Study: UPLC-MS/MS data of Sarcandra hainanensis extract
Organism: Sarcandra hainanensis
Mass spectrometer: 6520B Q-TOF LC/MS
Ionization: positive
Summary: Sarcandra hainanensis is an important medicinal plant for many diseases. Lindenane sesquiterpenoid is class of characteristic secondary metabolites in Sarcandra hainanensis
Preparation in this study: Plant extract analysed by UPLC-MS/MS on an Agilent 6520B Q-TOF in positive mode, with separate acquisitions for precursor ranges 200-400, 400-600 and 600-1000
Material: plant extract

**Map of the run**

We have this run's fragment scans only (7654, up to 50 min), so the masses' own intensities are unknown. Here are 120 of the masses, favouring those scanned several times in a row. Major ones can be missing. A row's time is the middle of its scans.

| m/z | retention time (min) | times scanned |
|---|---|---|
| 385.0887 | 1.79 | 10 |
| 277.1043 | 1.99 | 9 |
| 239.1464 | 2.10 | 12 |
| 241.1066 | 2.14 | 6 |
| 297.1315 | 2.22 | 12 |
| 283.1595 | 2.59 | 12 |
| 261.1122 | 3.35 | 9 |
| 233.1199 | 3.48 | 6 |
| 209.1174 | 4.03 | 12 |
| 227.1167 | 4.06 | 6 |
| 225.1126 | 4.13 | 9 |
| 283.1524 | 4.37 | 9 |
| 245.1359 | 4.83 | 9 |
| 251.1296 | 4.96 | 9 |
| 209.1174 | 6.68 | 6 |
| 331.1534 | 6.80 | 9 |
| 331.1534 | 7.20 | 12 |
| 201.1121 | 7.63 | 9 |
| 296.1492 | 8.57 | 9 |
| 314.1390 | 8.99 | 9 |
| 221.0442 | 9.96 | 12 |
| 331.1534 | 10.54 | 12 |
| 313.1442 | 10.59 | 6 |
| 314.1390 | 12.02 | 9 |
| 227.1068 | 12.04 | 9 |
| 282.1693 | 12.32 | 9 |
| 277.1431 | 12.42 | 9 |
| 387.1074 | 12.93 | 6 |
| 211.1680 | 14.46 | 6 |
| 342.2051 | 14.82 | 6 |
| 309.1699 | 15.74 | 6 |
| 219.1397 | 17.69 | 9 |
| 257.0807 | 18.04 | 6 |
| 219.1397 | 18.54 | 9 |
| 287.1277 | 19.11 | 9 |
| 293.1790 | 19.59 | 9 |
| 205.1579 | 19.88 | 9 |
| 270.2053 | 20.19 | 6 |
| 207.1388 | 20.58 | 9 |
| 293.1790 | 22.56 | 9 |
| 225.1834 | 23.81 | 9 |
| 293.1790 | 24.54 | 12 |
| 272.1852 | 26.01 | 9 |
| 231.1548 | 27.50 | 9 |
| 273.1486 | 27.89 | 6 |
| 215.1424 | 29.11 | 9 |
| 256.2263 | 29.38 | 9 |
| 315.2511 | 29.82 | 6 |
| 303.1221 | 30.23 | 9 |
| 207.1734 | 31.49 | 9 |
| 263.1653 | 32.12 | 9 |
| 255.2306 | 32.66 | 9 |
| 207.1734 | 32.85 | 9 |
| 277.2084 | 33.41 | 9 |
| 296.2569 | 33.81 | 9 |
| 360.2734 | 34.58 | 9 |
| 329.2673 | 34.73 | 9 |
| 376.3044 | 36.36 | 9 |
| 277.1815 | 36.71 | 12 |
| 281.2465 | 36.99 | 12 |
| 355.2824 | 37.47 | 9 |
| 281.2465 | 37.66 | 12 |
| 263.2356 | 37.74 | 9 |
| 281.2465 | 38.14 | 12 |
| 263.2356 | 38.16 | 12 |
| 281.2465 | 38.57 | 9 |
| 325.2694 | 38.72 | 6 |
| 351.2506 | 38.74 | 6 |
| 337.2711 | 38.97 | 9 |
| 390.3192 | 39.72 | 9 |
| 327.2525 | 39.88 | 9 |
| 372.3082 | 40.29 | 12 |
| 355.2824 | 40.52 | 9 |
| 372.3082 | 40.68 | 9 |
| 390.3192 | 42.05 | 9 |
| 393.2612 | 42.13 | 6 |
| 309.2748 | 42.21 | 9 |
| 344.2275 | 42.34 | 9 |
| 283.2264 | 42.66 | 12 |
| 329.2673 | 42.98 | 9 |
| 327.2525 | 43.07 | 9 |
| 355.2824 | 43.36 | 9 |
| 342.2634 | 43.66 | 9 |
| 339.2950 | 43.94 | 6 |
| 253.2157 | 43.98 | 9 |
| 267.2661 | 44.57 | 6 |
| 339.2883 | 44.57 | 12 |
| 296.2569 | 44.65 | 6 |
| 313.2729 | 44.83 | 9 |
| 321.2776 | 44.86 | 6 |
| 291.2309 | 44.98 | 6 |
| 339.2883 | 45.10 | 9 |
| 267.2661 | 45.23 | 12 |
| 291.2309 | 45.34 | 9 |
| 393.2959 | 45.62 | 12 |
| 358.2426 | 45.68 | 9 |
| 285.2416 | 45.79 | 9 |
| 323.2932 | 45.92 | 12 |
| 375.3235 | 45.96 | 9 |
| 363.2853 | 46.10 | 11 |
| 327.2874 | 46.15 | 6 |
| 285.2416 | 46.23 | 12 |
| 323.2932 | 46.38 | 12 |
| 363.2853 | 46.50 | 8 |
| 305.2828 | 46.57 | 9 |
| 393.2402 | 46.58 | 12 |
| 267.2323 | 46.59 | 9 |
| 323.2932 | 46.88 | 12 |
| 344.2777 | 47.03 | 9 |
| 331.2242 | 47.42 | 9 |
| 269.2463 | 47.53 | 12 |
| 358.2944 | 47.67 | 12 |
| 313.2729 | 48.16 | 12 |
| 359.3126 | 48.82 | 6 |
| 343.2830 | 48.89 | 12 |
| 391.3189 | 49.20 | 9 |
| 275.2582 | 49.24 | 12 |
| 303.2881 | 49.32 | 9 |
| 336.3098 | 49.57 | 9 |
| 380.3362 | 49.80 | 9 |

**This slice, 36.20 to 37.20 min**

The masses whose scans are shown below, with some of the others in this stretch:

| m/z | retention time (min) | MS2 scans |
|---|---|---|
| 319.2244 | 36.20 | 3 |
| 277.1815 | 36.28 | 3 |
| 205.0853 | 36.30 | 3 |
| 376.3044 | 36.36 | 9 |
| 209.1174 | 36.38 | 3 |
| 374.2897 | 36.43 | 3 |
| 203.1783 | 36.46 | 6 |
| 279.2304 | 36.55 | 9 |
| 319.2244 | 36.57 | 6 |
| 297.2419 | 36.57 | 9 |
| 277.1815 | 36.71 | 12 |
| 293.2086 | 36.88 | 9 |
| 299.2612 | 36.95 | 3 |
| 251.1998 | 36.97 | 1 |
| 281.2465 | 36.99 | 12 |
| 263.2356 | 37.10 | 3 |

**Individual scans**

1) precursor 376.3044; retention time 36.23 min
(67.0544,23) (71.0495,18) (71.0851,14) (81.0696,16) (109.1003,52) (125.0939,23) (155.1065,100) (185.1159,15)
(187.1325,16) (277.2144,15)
Ion C20H42NO5+, likely [M+NH4]+ of C20H38O5; structure open. Confidence 0.96.
Assigned peaks: m/z 277.2144 C18H29O2+; m/z 187.1325 C10H19O3+ (C10H23NO2 lost); m/z 185.1159 C10H17O3+; m/z 155.1065 C9H15O2+; m/z 109.1003 C8H13+; m/z 81.0696 C6H9+; m/z 71.0851 C5H11+; m/z 71.0495 C4H7O+; m/z 67.0544 C5H7+
Candidates for C20H38O5 [M+NH4]+, with the chance of each: 9,10-dimethoxy-13-hydroxy-11-octadecenoic acid, CCCCCC(O)C=CC(OC)C(CCCCCCCC(=O)O)OC, p=0.07; 11,13-dimethoxy-12-hydroxy-9-octadecenoic acid, CCCCCC(OC)C(O)C(C=CCCCCCCCC(=O)O)OC, p=0.05; 13-ethoxy-9,10-dihydroxyoctadec-11-enoic acid, CCCCCC(C=CC(O)C(O)CCCCCCCC(=O)O)OCC, p=0.03; other, p=0.85

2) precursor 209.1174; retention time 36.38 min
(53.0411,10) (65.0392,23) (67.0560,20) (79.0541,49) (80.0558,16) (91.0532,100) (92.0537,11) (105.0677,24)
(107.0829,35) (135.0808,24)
Tentative composition C12H17O3+. Confidence 0.80.
Assigned peaks: m/z 135.0808 C9H11O+ (C3H6O2 lost); m/z 91.0532 C7H7+ (C5H10O3 lost); m/z 79.0541 C6H7+ (C6H10O3 lost); m/z 65.0392 C5H5+ (C7H12O3 lost)

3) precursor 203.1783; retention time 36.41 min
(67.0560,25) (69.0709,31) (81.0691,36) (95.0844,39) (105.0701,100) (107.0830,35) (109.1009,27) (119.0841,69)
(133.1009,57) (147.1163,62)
Composition C15H23+; not identified further. Confidence 1.00.
Assigned peaks: m/z 147.1163 C11H15+ (C4H8 lost); m/z 119.0841 C9H11+ (C6H12 lost); m/z 109.1009 C8H13+ (C7H10 lost); m/z 105.0701 C8H9+ (C7H14 lost); m/z 95.0844 C7H11+ (C8H12 lost); m/z 81.0691 C6H9+ (C9H14 lost); m/z 69.0709 C5H9+ (C10H14 lost)

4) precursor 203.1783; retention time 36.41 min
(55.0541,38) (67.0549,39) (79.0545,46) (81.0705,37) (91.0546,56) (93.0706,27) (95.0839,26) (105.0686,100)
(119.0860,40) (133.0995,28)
Composition C15H23+; not identified further. Confidence 1.00.
Assigned peaks: m/z 119.0860 C9H11+ (C6H12 lost); m/z 105.0686 C8H9+ (C7H14 lost); m/z 95.0839 C7H11+ (C8H12 lost); m/z 93.0706 C7H9+ (C8H14 lost); m/z 91.0546 C7H7+ (C8H16 lost); m/z 81.0705 C6H9+ (C9H14 lost); m/z 79.0545 C6H7+ (C9H16 lost); m/z 67.0549 C5H7+ (C10H16 lost); m/z 55.0541 C4H7+ (C11H16 lost)

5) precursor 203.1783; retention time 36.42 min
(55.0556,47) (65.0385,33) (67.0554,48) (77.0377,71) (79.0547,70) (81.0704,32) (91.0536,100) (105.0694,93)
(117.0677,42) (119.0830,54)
Composition C15H23+; not identified further. Confidence 1.00.
Assigned peaks: m/z 117.0677 C9H9+ (C6H14 lost); m/z 105.0694 C8H9+ (C7H14 lost); m/z 91.0536 C7H7+ (C8H16 lost); m/z 81.0704 C6H9+ (C9H14 lost); m/z 79.0547 C6H7+ (C9H16 lost); m/z 77.0377 C6H5+ (C9H18 lost); m/z 67.0554 C5H7+ (C10H16 lost); m/z 65.0385 C5H5+ (C10H18 lost)

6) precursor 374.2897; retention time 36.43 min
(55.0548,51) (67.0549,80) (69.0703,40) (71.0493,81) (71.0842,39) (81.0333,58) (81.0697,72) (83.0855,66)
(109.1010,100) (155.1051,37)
Composition C20H40NO5+; not identified further. Confidence 0.98.
Assigned peaks: m/z 155.1051 C9H15O2+; m/z 109.1010 C8H13+; m/z 83.0855 C6H11+; m/z 81.0697 C6H9+; m/z 81.0333 C5H5O+; m/z 71.0842 C5H11+; m/z 71.0493 C4H7O+; m/z 69.0703 C5H9+; m/z 67.0549 C5H7+; m/z 55.0548 C4H7+

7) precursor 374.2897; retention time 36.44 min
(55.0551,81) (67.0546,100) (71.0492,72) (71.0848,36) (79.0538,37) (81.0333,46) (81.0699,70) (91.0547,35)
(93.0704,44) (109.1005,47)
Composition C20H40NO5+; not identified further. Confidence 0.98.
Assigned peaks: m/z 109.1005 C8H13+; m/z 93.0704 C7H9+; m/z 91.0547 C7H7+; m/z 81.0699 C6H9+; m/z 81.0333 C5H5O+; m/z 79.0538 C6H7+; m/z 71.0848 C5H11+; m/z 71.0492 C4H7O+; m/z 67.0546 C5H7+; m/z 55.0551 C4H7+

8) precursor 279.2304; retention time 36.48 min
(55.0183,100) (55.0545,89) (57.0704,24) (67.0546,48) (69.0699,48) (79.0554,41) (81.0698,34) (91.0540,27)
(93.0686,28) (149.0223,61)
Composition C18H31O2+; not identified further. Confidence 1.00.
Assigned peaks: m/z 93.0686 C7H9+ (C11H22O2 lost); m/z 91.0540 C7H7+ (C11H24O2 lost); m/z 81.0698 C6H9+ (C12H22O2 lost); m/z 79.0554 C6H7+; m/z 69.0699 C5H9+; m/z 67.0546 C5H7+; m/z 57.0704 C4H9+; m/z 55.0545 C4H7+; m/z 55.0183 C3H3O+

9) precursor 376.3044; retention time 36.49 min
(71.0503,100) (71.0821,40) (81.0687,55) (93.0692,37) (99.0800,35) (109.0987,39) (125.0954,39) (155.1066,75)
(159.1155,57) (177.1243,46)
Ion C20H42NO5+, likely [M+NH4]+ of C20H38O5; structure open. Confidence 0.92.
Assigned peaks: m/z 159.1155 C12H15+; m/z 155.1066 C9H15O2+; m/z 125.0954 C8H13O+; m/z 99.0800 C6H11O+; m/z 93.0692 C7H9+; m/z 81.0687 C6H9+; m/z 71.0503 C4H7O+
Candidates for C20H38O5 [M+NH4]+, with the chance of each: 9,10-dimethoxy-13-hydroxy-11-octadecenoic acid, CCCCCC(O)C=CC(OC)C(CCCCCCCC(=O)O)OC, p=0.07; 11,13-dimethoxy-12-hydroxy-9-octadecenoic acid, CCCCCC(OC)C(O)C(C=CCCCCCCCC(=O)O)OC, p=0.05; 13-ethoxy-9,10-dihydroxyoctadec-11-enoic acid, CCCCCC(C=CC(O)C(O)CCCCCCCC(=O)O)OCC, p=0.03; other, p=0.85

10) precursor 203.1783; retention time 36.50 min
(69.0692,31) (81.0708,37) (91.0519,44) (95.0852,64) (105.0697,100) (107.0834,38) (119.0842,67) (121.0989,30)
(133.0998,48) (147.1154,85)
Composition C15H23+; not identified further. Confidence 1.00.
Assigned peaks: m/z 147.1154 C11H15+ (C4H8 lost); m/z 119.0842 C9H11+ (C6H12 lost); m/z 107.0834 C8H11+ (C7H12 lost); m/z 105.0697 C8H9+ (C7H14 lost); m/z 95.0852 C7H11+ (C8H12 lost); m/z 81.0708 C6H9+ (C9H14 lost); m/z 69.0692 C5H9+ (C10H14 lost)

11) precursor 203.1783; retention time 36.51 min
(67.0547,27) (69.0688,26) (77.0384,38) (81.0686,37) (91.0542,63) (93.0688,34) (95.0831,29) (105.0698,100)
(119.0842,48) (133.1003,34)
Composition C15H23+; not identified further. Confidence 1.00.
Assigned peaks: m/z 119.0842 C9H11+ (C6H12 lost); m/z 105.0698 C8H9+ (C7H14 lost); m/z 93.0688 C7H9+ (C8H14 lost); m/z 91.0542 C7H7+ (C8H16 lost); m/z 81.0686 C6H9+ (C9H14 lost); m/z 77.0384 C6H5+ (C9H18 lost); m/z 69.0688 C5H9+ (C10H14 lost); m/z 67.0547 C5H7+ (C10H16 lost)

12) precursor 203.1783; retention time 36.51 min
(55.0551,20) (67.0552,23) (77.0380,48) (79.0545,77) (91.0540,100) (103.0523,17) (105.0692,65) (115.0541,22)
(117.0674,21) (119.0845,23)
Composition C15H23+; not identified further. Confidence 1.00.
Assigned peaks: m/z 119.0845 C9H11+ (C6H12 lost); m/z 105.0692 C8H9+ (C7H14 lost); m/z 103.0523 C8H7+ (C7H16 lost); m/z 91.0540 C7H7+ (C8H16 lost); m/z 79.0545 C6H7+ (C9H16 lost); m/z 77.0380 C6H5+ (C9H18 lost); m/z 67.0552 C5H7+ (C10H16 lost); m/z 55.0551 C4H7+ (C11H16 lost)

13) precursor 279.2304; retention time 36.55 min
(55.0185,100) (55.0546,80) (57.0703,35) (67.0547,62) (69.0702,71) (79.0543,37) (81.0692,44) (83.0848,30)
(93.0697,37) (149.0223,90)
Composition C18H31O2+; not identified further. Confidence 1.00.
Assigned peaks: m/z 93.0697 C7H9+ (C11H22O2 lost); m/z 83.0848 C6H11+ (C12H20O2 lost); m/z 81.0692 C6H9+ (C12H22O2 lost); m/z 79.0543 C6H7+; m/z 69.0702 C5H9+; m/z 67.0547 C5H7+; m/z 57.0703 C4H9+; m/z 55.0546 C4H7+; m/z 55.0185 C3H3O+

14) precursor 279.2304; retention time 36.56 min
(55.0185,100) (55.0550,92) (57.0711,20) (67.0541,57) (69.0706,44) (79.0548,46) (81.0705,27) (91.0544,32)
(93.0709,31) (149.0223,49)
Composition C18H31O2+; not identified further. Confidence 1.00.
Assigned peaks: m/z 93.0709 C7H9+ (C11H22O2 lost); m/z 91.0544 C7H7+ (C11H24O2 lost); m/z 81.0705 C6H9+ (C12H22O2 lost); m/z 79.0548 C6H7+; m/z 69.0706 C5H9+; m/z 67.0541 C5H7+; m/z 57.0711 C4H9+; m/z 55.0550 C4H7+; m/z 55.0185 C3H3O+

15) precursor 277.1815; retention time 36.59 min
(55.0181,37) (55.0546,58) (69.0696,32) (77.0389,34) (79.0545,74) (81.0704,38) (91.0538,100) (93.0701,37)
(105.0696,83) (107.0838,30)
Ion C14H26FO4+; neutral C14H25FO4, RDBE 2; structure open.
Assigned peaks: m/z 107.0838 C8H11+; m/z 81.0704 C6H9+ (C8H17FO4 lost); m/z 69.0696 C5H9+; m/z 55.0546 C4H7+; m/z 55.0181 C3H3O+

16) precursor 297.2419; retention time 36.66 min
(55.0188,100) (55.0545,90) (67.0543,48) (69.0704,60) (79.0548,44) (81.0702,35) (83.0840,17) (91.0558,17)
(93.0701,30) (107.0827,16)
A weak lead: FA 18:2;O, C18H32O3, [M+H]+. Confidence 0.66.
Assigned peaks: m/z 93.0701 C7H9+; m/z 83.0840 C6H11+; m/z 81.0702 C6H9+; m/z 79.0548 C6H7+; m/z 69.0704 C5H9+; m/z 67.0543 C5H7+; m/z 55.0545 C4H7+; m/z 55.0188 C3H3O+

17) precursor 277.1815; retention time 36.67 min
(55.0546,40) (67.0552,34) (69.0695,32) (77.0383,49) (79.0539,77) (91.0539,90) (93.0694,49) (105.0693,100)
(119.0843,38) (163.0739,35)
Formula only (level 4): C14H25FO4, [M+H]+.
Assigned peaks: m/z 119.0843 C9H11+; m/z 69.0695 C5H9+; m/z 67.0552 C5H7+; m/z 55.0546 C4H7+

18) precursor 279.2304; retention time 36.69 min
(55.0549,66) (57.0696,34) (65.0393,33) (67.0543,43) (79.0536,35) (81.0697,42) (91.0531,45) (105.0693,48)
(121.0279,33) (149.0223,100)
Composition C18H31O2+; not identified further. Confidence 0.92.
Assigned peaks: m/z 105.0693 C8H9+ (C10H22O2 lost); m/z 91.0531 C7H7+ (C11H24O2 lost); m/z 81.0697 C6H9+ (C12H22O2 lost); m/z 79.0536 C6H7+; m/z 67.0543 C5H7+; m/z 65.0393 C5H5+; m/z 57.0696 C4H9+; m/z 55.0549 C4H7+

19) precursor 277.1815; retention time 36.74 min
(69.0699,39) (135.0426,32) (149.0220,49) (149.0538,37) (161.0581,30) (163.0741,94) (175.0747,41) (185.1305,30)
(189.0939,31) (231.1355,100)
Ion C17H25O3+, likely [M+H]+ of C17H24O3; structure open. Confidence 0.86.
Assigned peaks: m/z 231.1355 C15H19O2+ (C2H6O lost); m/z 185.1305 C14H17+ (C3H8O3 lost); m/z 175.0747 C11H11O2+ (C6H14O lost); m/z 163.0741 C10H11O2+ (C7H14O lost); m/z 161.0581 C10H9O2+ (C7H16O lost); m/z 149.0220 C8H5O3+ (C9H20 lost); m/z 135.0426 C8H7O2+ (C9H18O lost); m/z 69.0699 C5H9+
Candidates for C17H24O3 [M+H]+, with the chance of each: CCOC12C=C3CCCC(C)C3(C)CC1=C(C)C(=O)O2, p=0.10; C=C1CCCC2(C)CC3(OCC)OC(=O)C(C)=C3CC12, p=0.04; other, p=0.86

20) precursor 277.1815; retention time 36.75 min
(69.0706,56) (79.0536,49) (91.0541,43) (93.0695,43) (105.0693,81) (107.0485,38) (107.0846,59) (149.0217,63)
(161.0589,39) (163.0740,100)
By mass alone: 105.0693 C8H9+, 93.0695 C7H9+, 91.0541 C7H7+, 69.0706 C5H9+.

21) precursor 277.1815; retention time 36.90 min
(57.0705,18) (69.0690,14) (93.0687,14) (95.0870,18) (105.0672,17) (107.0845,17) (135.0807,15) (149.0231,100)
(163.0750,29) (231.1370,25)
Ion C17H25O3+, likely [M+H]+ of C17H24O3; structure open. Confidence 0.85.
Assigned peaks: m/z 231.1370 C15H19O2+ (C2H6O lost); m/z 163.0750 C10H11O2+ (C7H14O lost); m/z 149.0231 C8H5O3+ (C9H20 lost); m/z 135.0807 C9H11O+ (C8H14O2 lost); m/z 107.0845 C8H11+ (C9H14O3 lost); m/z 93.0687 C7H9+ (C10H16O3 lost); m/z 69.0690 C5H9+; m/z 57.0705 C4H9+
Candidates for C17H24O3 [M+H]+, with the chance of each: CCOC12C=C3CCCC(C)C3(C)CC1=C(C)C(=O)O2, p=0.10; C=C1CCCC2(C)CC3(OCC)OC(=O)C(C)=C3CC12, p=0.04; other, p=0.86

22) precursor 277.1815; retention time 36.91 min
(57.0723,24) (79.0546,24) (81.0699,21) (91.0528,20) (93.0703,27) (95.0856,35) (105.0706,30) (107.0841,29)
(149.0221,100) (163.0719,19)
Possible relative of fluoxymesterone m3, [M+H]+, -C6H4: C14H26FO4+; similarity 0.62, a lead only. Tentative formulas, best first: C14H29O3S+ 0.29. By mass alone: 95.0856 C7H11+, 93.0703 C7H9+, 81.0699 C6H9+, 79.0546 C6H7+.

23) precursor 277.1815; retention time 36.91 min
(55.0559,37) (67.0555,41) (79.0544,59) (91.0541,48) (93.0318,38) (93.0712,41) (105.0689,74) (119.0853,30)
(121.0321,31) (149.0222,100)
Tentative composition C14H29O3S+. The call may need more than this one scan. Confidence 0.69.
Assigned peaks: m/z 121.0321 C4H9O2S+ (C10H20O lost); m/z 119.0853 C9H11+; m/z 105.0689 C8H9+; m/z 93.0318 C6H5O+; m/z 91.0541 C7H7+; m/z 79.0544 C6H7+

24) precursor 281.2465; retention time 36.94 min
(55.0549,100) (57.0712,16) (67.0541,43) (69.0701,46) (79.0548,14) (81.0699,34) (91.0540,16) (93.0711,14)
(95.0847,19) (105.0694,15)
Composition C18H33O2+; not identified further. Confidence 1.00.
Assigned peaks: m/z 105.0694 C8H9+; m/z 95.0847 C7H11+ (C11H22O2 lost); m/z 91.0540 C7H7+; m/z 81.0699 C6H9+; m/z 79.0548 C6H7+; m/z 69.0701 C5H9+; m/z 67.0541 C5H7+; m/z 55.0549 C4H7+

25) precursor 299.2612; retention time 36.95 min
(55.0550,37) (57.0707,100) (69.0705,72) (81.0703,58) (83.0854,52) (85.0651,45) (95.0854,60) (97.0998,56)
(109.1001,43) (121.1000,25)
By mass alone: 97.0998 C7H13+, 95.0854 C7H11+, 83.0854 C6H11+, 81.0703 C6H9+, 69.0705 C5H9+, 57.0707 C4H9+, 55.0550 C4H7+.

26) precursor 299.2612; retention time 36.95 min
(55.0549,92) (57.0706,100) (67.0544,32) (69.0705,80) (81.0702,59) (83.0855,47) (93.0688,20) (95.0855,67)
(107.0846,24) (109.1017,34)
By mass alone: 109.1017 C8H13+, 95.0855 C7H11+, 83.0855 C6H11+, 81.0702 C6H9+, 69.0705 C5H9+, 67.0544 C5H7+, 57.0706 C4H9+, 55.0549 C4H7+.

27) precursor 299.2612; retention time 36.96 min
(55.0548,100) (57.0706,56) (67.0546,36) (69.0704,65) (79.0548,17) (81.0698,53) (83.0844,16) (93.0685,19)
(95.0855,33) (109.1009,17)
By mass alone: 95.0855 C7H11+, 83.0844 C6H11+, 81.0698 C6H9+, 79.0548 C6H7+, 69.0704 C5H9+, 67.0546 C5H7+, 57.0706 C4H9+, 55.0548 C4H7+.

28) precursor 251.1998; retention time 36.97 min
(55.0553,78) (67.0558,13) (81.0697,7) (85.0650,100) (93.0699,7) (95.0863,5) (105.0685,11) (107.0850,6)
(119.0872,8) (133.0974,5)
Ion C16H27O2+, likely [M+H]+ of C16H26O2; structure open. Confidence 0.76.
Assigned peaks: m/z 107.0850 C8H11+ (C8H16O2 lost); m/z 105.0685 C8H9+ (C8H18O2 lost); m/z 95.0863 C7H11+ (C9H16O2 lost); m/z 93.0699 C7H9+ (C9H18O2 lost); m/z 85.0650 C5H9O+ (C11H18O lost); m/z 81.0697 C6H9+ (C10H18O2 lost); m/z 55.0553 C4H7+ (C12H20O2 lost)

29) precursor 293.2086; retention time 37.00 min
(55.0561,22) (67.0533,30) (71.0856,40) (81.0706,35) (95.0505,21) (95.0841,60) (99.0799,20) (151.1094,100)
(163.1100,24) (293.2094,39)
Composition C18H29O3+; not identified further. A better scan would help confirm this.

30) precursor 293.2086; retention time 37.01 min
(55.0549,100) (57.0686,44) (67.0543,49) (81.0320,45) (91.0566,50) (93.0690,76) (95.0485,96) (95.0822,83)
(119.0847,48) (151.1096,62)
Ion C18H29O3+, likely [M+H]+ of C18H28O3; structure open. Confidence 0.82.
Assigned peaks: m/z 151.1096 C10H15O+ (C8H14O2 lost); m/z 119.0847 C9H11+ (C9H18O3 lost); m/z 95.0485 C6H7O+ (C12H22O2 lost); m/z 93.0690 C7H9+; m/z 81.0320 C5H5O+; m/z 67.0543 C5H7+; m/z 57.0686 C4H9+; m/z 55.0549 C4H7+

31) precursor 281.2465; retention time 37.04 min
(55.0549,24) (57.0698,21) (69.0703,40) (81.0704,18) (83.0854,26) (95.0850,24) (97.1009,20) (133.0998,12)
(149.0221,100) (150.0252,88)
Composition C18H33O2+; not identified further. This ion alone may not settle the call. Confidence 0.96.
Assigned peaks: m/z 97.1009 C7H13+ (C11H20O2 lost); m/z 95.0850 C7H11+ (C11H22O2 lost); m/z 83.0854 C6H11+ (C12H22O2 lost); m/z 81.0704 C6H9+; m/z 69.0703 C5H9+; m/z 57.0698 C4H9+; m/z 55.0549 C4H7+

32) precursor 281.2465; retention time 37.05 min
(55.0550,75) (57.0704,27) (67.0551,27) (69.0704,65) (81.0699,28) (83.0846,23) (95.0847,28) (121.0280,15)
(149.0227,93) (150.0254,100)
Composition C18H33O2+; not identified further. This ion alone may not settle the call. Confidence 0.95.
Assigned peaks: m/z 95.0847 C7H11+ (C11H22O2 lost); m/z 83.0846 C6H11+ (C12H22O2 lost); m/z 81.0699 C6H9+; m/z 69.0704 C5H9+; m/z 67.0551 C5H7+; m/z 57.0704 C4H9+; m/z 55.0550 C4H7+

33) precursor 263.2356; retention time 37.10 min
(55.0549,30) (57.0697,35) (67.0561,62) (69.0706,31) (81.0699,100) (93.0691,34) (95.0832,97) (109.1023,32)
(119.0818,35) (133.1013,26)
Composition C18H31O+; not identified further. Some main peaks are unassigned, so the spectrum may be mixed.

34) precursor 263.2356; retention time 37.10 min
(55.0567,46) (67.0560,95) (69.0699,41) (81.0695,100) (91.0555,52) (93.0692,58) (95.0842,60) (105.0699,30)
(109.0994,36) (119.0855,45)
Ion C18H31O+, likely [M+H]+ of C18H30O; structure open.

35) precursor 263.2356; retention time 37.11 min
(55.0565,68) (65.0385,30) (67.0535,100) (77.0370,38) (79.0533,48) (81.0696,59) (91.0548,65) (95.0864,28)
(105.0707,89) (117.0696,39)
Ion C18H31O+, likely [M+H]+ of C18H30O; structure open. Confidence 0.82.
Assigned peaks: m/z 117.0696 C9H9+; m/z 105.0707 C8H9+ (C10H22O lost); m/z 95.0864 C7H11+ (C11H20O lost); m/z 91.0548 C7H7+ (C11H24O lost); m/z 81.0696 C6H9+ (C12H22O lost); m/z 79.0533 C6H7+ (C12H24O lost); m/z 77.0370 C6H5+ (C12H26O lost); m/z 67.0535 C5H7+ (C13H24O lost); m/z 65.0385 C5H5+ (C13H26O lost)

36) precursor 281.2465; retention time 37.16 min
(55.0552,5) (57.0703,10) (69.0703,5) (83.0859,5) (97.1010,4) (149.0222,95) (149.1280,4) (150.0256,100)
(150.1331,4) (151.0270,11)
Composition C18H33O2+; not identified further. A better scan would help confirm this. Some main peaks are unassigned, so the spectrum may be mixed.

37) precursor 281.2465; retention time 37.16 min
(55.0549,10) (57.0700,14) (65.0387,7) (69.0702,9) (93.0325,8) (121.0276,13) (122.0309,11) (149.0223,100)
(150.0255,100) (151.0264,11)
Composition C18H33O2+; not identified further. A better scan would help confirm this. Some main peaks are unassigned, so the spectrum may be mixed.

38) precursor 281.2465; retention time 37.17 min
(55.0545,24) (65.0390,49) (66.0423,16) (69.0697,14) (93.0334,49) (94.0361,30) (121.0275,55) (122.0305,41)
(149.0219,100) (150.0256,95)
Composition C18H33O2+; not identified further. A better scan would help confirm this. Some main peaks are unassigned, so the spectrum may be mixed.

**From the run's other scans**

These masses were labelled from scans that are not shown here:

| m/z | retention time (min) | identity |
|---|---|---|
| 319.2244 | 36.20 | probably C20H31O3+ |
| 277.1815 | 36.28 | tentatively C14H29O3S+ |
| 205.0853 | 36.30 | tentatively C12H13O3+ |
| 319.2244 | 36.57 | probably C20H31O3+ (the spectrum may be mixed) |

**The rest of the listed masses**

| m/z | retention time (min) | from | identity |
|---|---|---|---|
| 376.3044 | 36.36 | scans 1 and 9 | probably C20H38O5 [M+NH4]+ |
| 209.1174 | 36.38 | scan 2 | tentatively C12H17O3+ |
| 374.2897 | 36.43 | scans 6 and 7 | C20H40NO5+ |
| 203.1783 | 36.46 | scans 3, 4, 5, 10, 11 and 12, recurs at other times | C15H23+ (perhaps background, or a peak's tail) |
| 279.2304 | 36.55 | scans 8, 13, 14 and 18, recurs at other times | C18H31O2+ (perhaps background, or a peak's tail) |
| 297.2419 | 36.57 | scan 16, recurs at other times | tentatively FA 18:2;O, C18H32O3 [M+H]+ (perhaps background, or a peak's tail) |
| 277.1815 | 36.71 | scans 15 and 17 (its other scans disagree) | probably C14H25FO4 [M+H]+ |
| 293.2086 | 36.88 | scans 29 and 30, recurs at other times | probably C18H28O3 [M+H]+ (perhaps background, or a peak's tail) |
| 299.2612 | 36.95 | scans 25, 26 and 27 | unknown |
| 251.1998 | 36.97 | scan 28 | probably C16H26O2 [M+H]+ |
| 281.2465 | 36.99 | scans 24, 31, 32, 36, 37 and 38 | C18H33O2+ |
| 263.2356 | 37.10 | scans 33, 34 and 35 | probably C18H30O [M+H]+ |